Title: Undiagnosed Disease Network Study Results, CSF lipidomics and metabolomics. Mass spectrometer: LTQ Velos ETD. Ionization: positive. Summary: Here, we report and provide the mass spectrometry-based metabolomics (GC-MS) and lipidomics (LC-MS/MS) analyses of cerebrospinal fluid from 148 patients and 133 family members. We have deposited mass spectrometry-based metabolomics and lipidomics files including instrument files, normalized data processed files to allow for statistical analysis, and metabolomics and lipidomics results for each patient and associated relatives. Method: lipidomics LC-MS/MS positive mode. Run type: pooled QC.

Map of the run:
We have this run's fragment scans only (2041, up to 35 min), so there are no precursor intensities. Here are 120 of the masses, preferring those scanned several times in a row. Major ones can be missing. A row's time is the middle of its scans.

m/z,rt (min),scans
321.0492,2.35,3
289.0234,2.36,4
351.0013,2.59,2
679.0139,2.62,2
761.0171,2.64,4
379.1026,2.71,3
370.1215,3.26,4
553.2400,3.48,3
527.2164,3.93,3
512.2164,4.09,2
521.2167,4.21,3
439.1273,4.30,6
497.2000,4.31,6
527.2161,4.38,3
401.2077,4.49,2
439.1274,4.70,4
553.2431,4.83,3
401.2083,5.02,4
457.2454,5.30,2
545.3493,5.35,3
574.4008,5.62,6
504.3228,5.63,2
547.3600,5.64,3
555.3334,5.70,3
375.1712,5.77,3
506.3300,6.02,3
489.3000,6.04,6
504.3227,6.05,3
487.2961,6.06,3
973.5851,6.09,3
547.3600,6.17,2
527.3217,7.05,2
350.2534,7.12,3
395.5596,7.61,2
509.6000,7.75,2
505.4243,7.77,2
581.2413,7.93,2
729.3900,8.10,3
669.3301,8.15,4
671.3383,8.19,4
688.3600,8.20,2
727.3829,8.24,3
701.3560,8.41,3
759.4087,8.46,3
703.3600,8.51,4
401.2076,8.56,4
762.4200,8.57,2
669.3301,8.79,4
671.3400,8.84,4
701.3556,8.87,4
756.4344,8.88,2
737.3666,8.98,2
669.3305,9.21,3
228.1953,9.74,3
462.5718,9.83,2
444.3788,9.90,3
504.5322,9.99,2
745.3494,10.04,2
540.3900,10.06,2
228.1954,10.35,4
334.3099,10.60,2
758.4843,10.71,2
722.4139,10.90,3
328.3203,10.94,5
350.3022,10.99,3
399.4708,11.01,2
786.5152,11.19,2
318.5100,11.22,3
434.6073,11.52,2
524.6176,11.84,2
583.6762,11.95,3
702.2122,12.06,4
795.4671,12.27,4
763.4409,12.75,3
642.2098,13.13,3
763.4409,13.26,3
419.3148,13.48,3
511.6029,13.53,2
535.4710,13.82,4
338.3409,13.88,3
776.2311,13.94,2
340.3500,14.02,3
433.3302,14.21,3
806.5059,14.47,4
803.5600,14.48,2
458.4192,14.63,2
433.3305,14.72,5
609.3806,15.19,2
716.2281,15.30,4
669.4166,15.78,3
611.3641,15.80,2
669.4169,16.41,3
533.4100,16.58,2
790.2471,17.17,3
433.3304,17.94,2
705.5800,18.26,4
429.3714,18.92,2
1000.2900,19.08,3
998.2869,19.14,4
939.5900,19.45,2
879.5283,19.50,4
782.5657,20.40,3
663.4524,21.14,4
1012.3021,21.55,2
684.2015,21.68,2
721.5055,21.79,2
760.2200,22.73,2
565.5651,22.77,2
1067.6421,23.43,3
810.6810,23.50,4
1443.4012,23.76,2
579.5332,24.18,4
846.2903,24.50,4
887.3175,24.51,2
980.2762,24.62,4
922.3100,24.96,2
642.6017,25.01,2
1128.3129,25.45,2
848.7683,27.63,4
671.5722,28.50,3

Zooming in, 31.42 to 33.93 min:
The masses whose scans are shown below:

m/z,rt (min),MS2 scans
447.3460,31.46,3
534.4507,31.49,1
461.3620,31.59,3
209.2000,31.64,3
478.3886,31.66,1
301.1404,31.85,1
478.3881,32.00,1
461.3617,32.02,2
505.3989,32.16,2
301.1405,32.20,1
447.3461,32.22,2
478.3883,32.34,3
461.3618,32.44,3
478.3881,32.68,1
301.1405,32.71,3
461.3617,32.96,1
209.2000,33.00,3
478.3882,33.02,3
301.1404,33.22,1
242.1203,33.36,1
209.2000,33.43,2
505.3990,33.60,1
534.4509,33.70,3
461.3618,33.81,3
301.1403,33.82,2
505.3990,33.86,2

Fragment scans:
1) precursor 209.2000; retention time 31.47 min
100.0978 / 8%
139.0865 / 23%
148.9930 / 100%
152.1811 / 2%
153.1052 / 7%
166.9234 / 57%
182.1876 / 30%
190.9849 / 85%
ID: Tentative composition C13H25N2+. A better scan would help confirm this. Much of the strong signal is not assigned to this ion.

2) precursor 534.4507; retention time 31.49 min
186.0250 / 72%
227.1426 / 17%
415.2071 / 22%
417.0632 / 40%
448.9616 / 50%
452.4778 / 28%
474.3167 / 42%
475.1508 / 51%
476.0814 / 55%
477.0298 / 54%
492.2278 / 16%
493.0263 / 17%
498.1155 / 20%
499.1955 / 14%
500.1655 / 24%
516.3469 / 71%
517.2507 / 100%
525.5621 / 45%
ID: Tentative composition C33H60NO4+. A better scan would help confirm this. Much of the strong signal is not assigned to this ion.

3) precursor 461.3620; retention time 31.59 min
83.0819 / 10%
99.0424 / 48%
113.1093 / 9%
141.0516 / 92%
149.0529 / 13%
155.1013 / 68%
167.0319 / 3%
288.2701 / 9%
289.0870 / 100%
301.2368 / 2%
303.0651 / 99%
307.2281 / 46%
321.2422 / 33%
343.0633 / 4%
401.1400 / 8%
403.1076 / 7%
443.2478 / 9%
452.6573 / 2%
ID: Tentative composition C29H49O4+. This ion alone may not settle the call. Much of the strong signal is not assigned to this ion.

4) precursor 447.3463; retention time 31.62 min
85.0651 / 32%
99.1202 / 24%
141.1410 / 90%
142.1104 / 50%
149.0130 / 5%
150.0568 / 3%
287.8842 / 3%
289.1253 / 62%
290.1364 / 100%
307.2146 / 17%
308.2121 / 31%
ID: Tentative composition C28H47O4+. A better scan would help confirm this. Much of the strong signal is not assigned to this ion.

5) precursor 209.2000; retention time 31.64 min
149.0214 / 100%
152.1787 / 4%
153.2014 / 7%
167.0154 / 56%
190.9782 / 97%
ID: Tentative composition C13H25N2+. A better scan would help confirm this. Much of the strong signal is not assigned to this ion.

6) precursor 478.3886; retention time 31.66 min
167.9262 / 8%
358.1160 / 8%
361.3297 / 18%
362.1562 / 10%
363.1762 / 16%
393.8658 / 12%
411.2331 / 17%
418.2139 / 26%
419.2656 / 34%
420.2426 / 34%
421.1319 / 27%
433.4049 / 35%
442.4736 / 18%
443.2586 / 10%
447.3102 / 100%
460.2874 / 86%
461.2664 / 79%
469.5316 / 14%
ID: Tentative composition C29H52NO4+. A better scan would help confirm this. Much of the strong signal is not assigned to this ion.

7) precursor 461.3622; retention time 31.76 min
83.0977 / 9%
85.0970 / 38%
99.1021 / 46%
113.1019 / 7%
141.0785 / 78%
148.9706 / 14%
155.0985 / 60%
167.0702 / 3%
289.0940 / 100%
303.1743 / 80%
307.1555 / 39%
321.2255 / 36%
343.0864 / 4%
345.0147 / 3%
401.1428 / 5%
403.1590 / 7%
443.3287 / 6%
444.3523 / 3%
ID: Tentative composition C29H49O4+. This ion alone may not settle the call. Much of the strong signal is not assigned to this ion.

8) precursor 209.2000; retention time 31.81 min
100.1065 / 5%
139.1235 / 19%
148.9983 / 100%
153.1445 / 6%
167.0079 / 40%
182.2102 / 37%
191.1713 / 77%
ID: Tentative composition C13H25N2+. A better scan would help confirm this. Much of the strong signal is not assigned to this ion.

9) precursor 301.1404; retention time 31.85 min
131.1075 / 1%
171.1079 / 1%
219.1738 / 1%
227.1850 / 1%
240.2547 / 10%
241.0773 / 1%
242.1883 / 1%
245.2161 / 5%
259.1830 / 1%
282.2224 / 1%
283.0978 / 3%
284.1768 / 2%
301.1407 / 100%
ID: The ion is C16H22NaO4+. A better scan would help confirm this.

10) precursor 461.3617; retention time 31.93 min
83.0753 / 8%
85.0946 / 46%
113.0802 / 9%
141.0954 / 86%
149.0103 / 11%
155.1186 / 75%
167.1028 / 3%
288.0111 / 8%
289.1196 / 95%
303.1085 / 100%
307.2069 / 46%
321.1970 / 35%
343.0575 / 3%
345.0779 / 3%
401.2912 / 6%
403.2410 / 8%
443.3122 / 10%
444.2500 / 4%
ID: Tentative composition C29H49O4+. This ion alone may not settle the call. Much of the strong signal is not assigned to this ion.

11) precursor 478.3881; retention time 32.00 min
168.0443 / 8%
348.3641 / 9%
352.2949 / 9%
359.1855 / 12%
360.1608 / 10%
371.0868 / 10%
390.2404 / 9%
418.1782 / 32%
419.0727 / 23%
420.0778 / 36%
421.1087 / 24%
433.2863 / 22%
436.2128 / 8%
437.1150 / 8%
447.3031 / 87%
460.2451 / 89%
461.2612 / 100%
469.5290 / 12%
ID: Tentative composition C29H52NO4+. A better scan would help confirm this. Much of the strong signal is not assigned to this ion.

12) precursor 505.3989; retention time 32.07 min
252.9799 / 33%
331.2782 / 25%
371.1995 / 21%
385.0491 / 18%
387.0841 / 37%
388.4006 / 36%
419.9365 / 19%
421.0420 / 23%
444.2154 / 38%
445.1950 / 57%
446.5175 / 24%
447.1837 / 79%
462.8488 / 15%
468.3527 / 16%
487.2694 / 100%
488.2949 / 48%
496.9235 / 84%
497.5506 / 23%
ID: Tentative composition C30H53N2O4+. A better scan would help confirm this. Much of the strong signal is not assigned to this ion.

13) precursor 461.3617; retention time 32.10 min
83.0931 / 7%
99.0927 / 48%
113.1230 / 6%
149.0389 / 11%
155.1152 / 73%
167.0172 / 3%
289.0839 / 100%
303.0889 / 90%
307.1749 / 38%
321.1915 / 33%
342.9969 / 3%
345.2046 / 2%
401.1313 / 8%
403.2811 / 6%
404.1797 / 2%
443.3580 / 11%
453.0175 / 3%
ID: Tentative composition C29H49O4+. This ion alone may not settle the call. Much of the strong signal is not assigned to this ion.

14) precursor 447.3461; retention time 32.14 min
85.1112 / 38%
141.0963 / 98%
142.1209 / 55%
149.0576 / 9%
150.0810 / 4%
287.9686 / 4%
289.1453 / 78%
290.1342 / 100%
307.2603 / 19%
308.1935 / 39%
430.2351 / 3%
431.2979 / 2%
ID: Tentative composition C28H47O4+. A better scan would help confirm this. Much of the strong signal is not assigned to this ion.

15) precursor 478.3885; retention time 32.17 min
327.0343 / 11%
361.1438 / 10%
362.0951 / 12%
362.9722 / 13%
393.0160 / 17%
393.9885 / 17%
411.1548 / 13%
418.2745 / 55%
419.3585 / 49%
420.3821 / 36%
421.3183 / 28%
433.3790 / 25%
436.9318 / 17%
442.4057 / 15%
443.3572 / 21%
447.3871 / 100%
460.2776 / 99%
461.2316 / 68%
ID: Tentative composition C29H52NO4+. A better scan would help confirm this. Much of the strong signal is not assigned to this ion.

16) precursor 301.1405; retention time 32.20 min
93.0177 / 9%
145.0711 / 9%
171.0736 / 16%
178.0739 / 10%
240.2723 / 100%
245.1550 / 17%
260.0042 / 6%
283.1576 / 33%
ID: Tentative composition C16H22NaO4+. A better scan would help confirm this.

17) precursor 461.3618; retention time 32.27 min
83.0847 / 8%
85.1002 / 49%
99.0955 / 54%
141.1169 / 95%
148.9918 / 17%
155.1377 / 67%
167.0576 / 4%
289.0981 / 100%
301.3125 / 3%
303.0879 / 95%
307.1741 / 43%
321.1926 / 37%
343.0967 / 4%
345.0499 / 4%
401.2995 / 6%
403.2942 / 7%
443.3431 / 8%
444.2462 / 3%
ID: Tentative composition C29H49O4+. This ion alone may not settle the call. Much of the strong signal is not assigned to this ion.

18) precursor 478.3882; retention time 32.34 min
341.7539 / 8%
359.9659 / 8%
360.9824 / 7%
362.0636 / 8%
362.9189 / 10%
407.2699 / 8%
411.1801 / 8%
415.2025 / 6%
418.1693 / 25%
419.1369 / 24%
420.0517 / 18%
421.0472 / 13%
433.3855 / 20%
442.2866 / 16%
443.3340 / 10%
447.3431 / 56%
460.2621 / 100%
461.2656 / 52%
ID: Tentative composition C29H52NO4+. Much of the strong signal is not assigned to this ion.

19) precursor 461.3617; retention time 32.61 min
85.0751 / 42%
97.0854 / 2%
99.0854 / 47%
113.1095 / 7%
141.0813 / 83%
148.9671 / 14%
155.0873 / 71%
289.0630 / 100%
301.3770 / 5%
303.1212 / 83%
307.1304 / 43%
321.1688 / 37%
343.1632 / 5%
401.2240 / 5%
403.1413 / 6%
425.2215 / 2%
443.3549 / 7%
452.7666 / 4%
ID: Tentative composition C29H49O4+. This ion alone may not settle the call. Much of the strong signal is not assigned to this ion.

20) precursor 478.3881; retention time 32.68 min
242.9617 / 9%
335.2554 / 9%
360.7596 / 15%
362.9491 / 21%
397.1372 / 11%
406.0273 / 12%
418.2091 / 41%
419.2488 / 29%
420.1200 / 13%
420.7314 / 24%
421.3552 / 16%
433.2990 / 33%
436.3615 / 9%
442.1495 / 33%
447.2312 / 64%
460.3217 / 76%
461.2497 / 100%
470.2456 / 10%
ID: Tentative composition C29H52NO4+. A better scan would help confirm this. Much of the strong signal is not assigned to this ion.

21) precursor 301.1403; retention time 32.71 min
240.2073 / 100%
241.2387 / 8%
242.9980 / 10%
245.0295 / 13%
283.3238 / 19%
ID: Tentative composition C16H22NaO4+.

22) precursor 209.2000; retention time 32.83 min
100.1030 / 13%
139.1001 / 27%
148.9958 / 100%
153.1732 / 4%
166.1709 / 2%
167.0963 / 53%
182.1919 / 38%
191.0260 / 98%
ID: Tentative composition C13H25N2+. A better scan would help confirm this. Much of the strong signal is not assigned to this ion.

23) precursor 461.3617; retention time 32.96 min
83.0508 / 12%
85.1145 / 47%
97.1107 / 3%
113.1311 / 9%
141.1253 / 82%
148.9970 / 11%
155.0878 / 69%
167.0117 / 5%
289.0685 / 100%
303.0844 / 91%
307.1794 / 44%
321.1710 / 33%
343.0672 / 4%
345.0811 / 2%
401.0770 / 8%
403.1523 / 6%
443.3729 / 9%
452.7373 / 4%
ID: Tentative composition C29H49O4+. This ion alone may not settle the call. Much of the strong signal is not assigned to this ion.

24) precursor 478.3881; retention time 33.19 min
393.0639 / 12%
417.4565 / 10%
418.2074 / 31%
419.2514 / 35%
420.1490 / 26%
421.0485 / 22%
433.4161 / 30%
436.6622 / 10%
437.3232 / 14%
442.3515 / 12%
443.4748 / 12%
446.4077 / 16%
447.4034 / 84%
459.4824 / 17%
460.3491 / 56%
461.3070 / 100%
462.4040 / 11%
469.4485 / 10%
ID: Tentative composition C29H52NO4+. Much of the strong signal is not assigned to this ion.

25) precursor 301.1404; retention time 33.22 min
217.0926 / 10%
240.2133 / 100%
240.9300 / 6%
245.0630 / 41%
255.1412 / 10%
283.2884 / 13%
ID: Tentative composition C16H22NaO4+. This ion alone may not settle the call.

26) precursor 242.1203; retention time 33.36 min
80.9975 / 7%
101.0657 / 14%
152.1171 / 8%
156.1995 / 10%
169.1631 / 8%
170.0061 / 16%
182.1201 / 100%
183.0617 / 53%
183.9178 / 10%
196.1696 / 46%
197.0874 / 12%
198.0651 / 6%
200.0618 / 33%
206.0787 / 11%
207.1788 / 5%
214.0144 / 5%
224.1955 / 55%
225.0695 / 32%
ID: Tentative composition C12H20NO2S+. A better scan would help confirm this. Much of the strong signal is not assigned to this ion.

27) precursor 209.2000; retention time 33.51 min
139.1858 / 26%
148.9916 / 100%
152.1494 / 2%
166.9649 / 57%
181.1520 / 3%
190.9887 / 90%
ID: Reads as siloxane background ion. A better scan would help confirm this.

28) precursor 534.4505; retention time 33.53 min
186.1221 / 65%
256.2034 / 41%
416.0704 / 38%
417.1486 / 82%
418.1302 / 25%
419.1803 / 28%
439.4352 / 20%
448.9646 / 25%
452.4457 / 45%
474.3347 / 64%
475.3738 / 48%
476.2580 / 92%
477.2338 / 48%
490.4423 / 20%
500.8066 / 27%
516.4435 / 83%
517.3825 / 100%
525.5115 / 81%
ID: Tentative composition C33H60NO4+.

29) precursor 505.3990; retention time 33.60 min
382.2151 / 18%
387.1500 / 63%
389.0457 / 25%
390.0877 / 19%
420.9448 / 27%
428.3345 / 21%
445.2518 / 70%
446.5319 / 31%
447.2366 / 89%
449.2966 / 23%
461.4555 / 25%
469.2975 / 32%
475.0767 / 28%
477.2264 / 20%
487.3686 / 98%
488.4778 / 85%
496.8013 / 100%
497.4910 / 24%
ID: Tentative composition C30H53N2O4+. A better scan would help confirm this. Much of the strong signal is not assigned to this ion.

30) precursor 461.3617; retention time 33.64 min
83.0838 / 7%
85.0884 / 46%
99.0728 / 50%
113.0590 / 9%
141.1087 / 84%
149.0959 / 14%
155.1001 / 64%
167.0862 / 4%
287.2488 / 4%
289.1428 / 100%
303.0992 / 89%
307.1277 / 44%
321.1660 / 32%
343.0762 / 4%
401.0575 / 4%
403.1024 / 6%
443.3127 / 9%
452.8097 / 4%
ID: Tentative composition C29H49O4+. This ion alone may not settle the call. Much of the strong signal is not assigned to this ion.

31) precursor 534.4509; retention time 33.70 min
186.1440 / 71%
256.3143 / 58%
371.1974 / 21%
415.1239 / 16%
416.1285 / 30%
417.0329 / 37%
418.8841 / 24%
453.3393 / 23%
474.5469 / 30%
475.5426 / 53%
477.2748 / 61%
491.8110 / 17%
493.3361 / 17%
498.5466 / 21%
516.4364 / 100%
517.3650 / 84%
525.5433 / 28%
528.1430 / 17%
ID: Tentative composition C33H60NO4+.

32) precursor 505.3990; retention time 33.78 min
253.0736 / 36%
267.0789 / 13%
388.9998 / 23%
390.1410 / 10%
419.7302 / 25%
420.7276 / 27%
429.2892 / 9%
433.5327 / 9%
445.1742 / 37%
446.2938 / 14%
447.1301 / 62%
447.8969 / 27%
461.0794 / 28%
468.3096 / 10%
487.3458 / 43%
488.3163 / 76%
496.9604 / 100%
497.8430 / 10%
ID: Tentative composition C30H53N2O4+. A better scan would help confirm this. Much of the strong signal is not assigned to this ion.

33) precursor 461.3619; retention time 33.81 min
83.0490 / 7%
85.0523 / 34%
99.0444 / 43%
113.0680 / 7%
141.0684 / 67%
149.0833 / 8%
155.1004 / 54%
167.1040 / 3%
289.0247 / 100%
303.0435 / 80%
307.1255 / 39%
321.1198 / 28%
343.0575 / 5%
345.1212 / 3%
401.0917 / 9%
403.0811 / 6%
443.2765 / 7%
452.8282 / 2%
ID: Tentative composition C29H49O4+. This ion alone may not settle the call. Much of the strong signal is not assigned to this ion.

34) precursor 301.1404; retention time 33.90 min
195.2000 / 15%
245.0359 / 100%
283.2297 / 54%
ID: Tentative composition C16H22NaO4+.

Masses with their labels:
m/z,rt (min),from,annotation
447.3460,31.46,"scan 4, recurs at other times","tentatively C28H47O4+ (the spectrum may be mixed) (perhaps background, or a peak's tail)"
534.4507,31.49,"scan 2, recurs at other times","tentatively C33H60NO4+ (the spectrum may be mixed) (perhaps background, or a peak's tail)"
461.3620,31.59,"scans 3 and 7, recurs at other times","tentatively C29H49O4+ (the spectrum may be mixed) (perhaps background, or a peak's tail)"
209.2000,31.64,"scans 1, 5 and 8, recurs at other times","tentatively C13H25N2+ (the spectrum may be mixed) (perhaps background, or a peak's tail)"
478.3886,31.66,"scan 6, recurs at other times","tentatively C29H52NO4+ (the spectrum may be mixed) (perhaps background, or a peak's tail)"
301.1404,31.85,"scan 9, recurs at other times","probably C16H22NaO4+ (perhaps background, or a peak's tail)"
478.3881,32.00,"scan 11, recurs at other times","tentatively C29H52NO4+ (the spectrum may be mixed) (perhaps background, or a peak's tail)"
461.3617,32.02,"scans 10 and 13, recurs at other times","tentatively C29H49O4+ (the spectrum may be mixed) (perhaps background, or a peak's tail)"
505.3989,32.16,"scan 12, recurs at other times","tentatively C30H53N2O4+ (the spectrum may be mixed) (perhaps background, or a peak's tail)"
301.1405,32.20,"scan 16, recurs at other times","tentatively C16H22NaO4+ (perhaps background, or a peak's tail)"
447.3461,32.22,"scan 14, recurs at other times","tentatively C28H47O4+ (the spectrum may be mixed) (perhaps background, or a peak's tail)"
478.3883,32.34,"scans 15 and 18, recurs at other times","tentatively C29H52NO4+ (the spectrum may be mixed) (perhaps background, or a peak's tail)"
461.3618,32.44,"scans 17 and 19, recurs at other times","tentatively C29H49O4+ (the spectrum may be mixed) (perhaps background, or a peak's tail)"
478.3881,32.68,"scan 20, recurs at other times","tentatively C29H52NO4+ (the spectrum may be mixed) (perhaps background, or a peak's tail)"
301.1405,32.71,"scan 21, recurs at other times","tentatively C16H22NaO4+ (perhaps background, or a peak's tail)"
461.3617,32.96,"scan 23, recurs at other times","tentatively C29H49O4+ (the spectrum may be mixed) (perhaps background, or a peak's tail)"
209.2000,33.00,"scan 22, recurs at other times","tentatively C13H25N2+ (the spectrum may be mixed) (perhaps background, or a peak's tail)"
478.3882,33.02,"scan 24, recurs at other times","tentatively C29H52NO4+ (the spectrum may be mixed) (perhaps background, or a peak's tail)"
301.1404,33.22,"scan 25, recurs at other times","tentatively C16H22NaO4+ (perhaps background, or a peak's tail)"
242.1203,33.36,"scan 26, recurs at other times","tentatively C12H20NO2S+ (the spectrum may be mixed) (perhaps background, or a peak's tail)"
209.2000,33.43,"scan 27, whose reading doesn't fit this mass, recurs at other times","unknown (perhaps background, or a peak's tail)"
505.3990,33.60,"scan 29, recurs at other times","tentatively C30H53N2O4+ (the spectrum may be mixed) (perhaps background, or a peak's tail)"
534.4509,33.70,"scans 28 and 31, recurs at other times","tentatively C33H60NO4+ (perhaps background, or a peak's tail)"
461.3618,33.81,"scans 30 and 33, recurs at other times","tentatively C29H49O4+ (the spectrum may be mixed) (perhaps background, or a peak's tail)"
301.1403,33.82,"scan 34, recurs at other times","tentatively C16H22NaO4+ (perhaps background, or a peak's tail)"
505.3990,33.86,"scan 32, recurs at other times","tentatively C30H53N2O4+ (the spectrum may be mixed) (perhaps background, or a peak's tail)"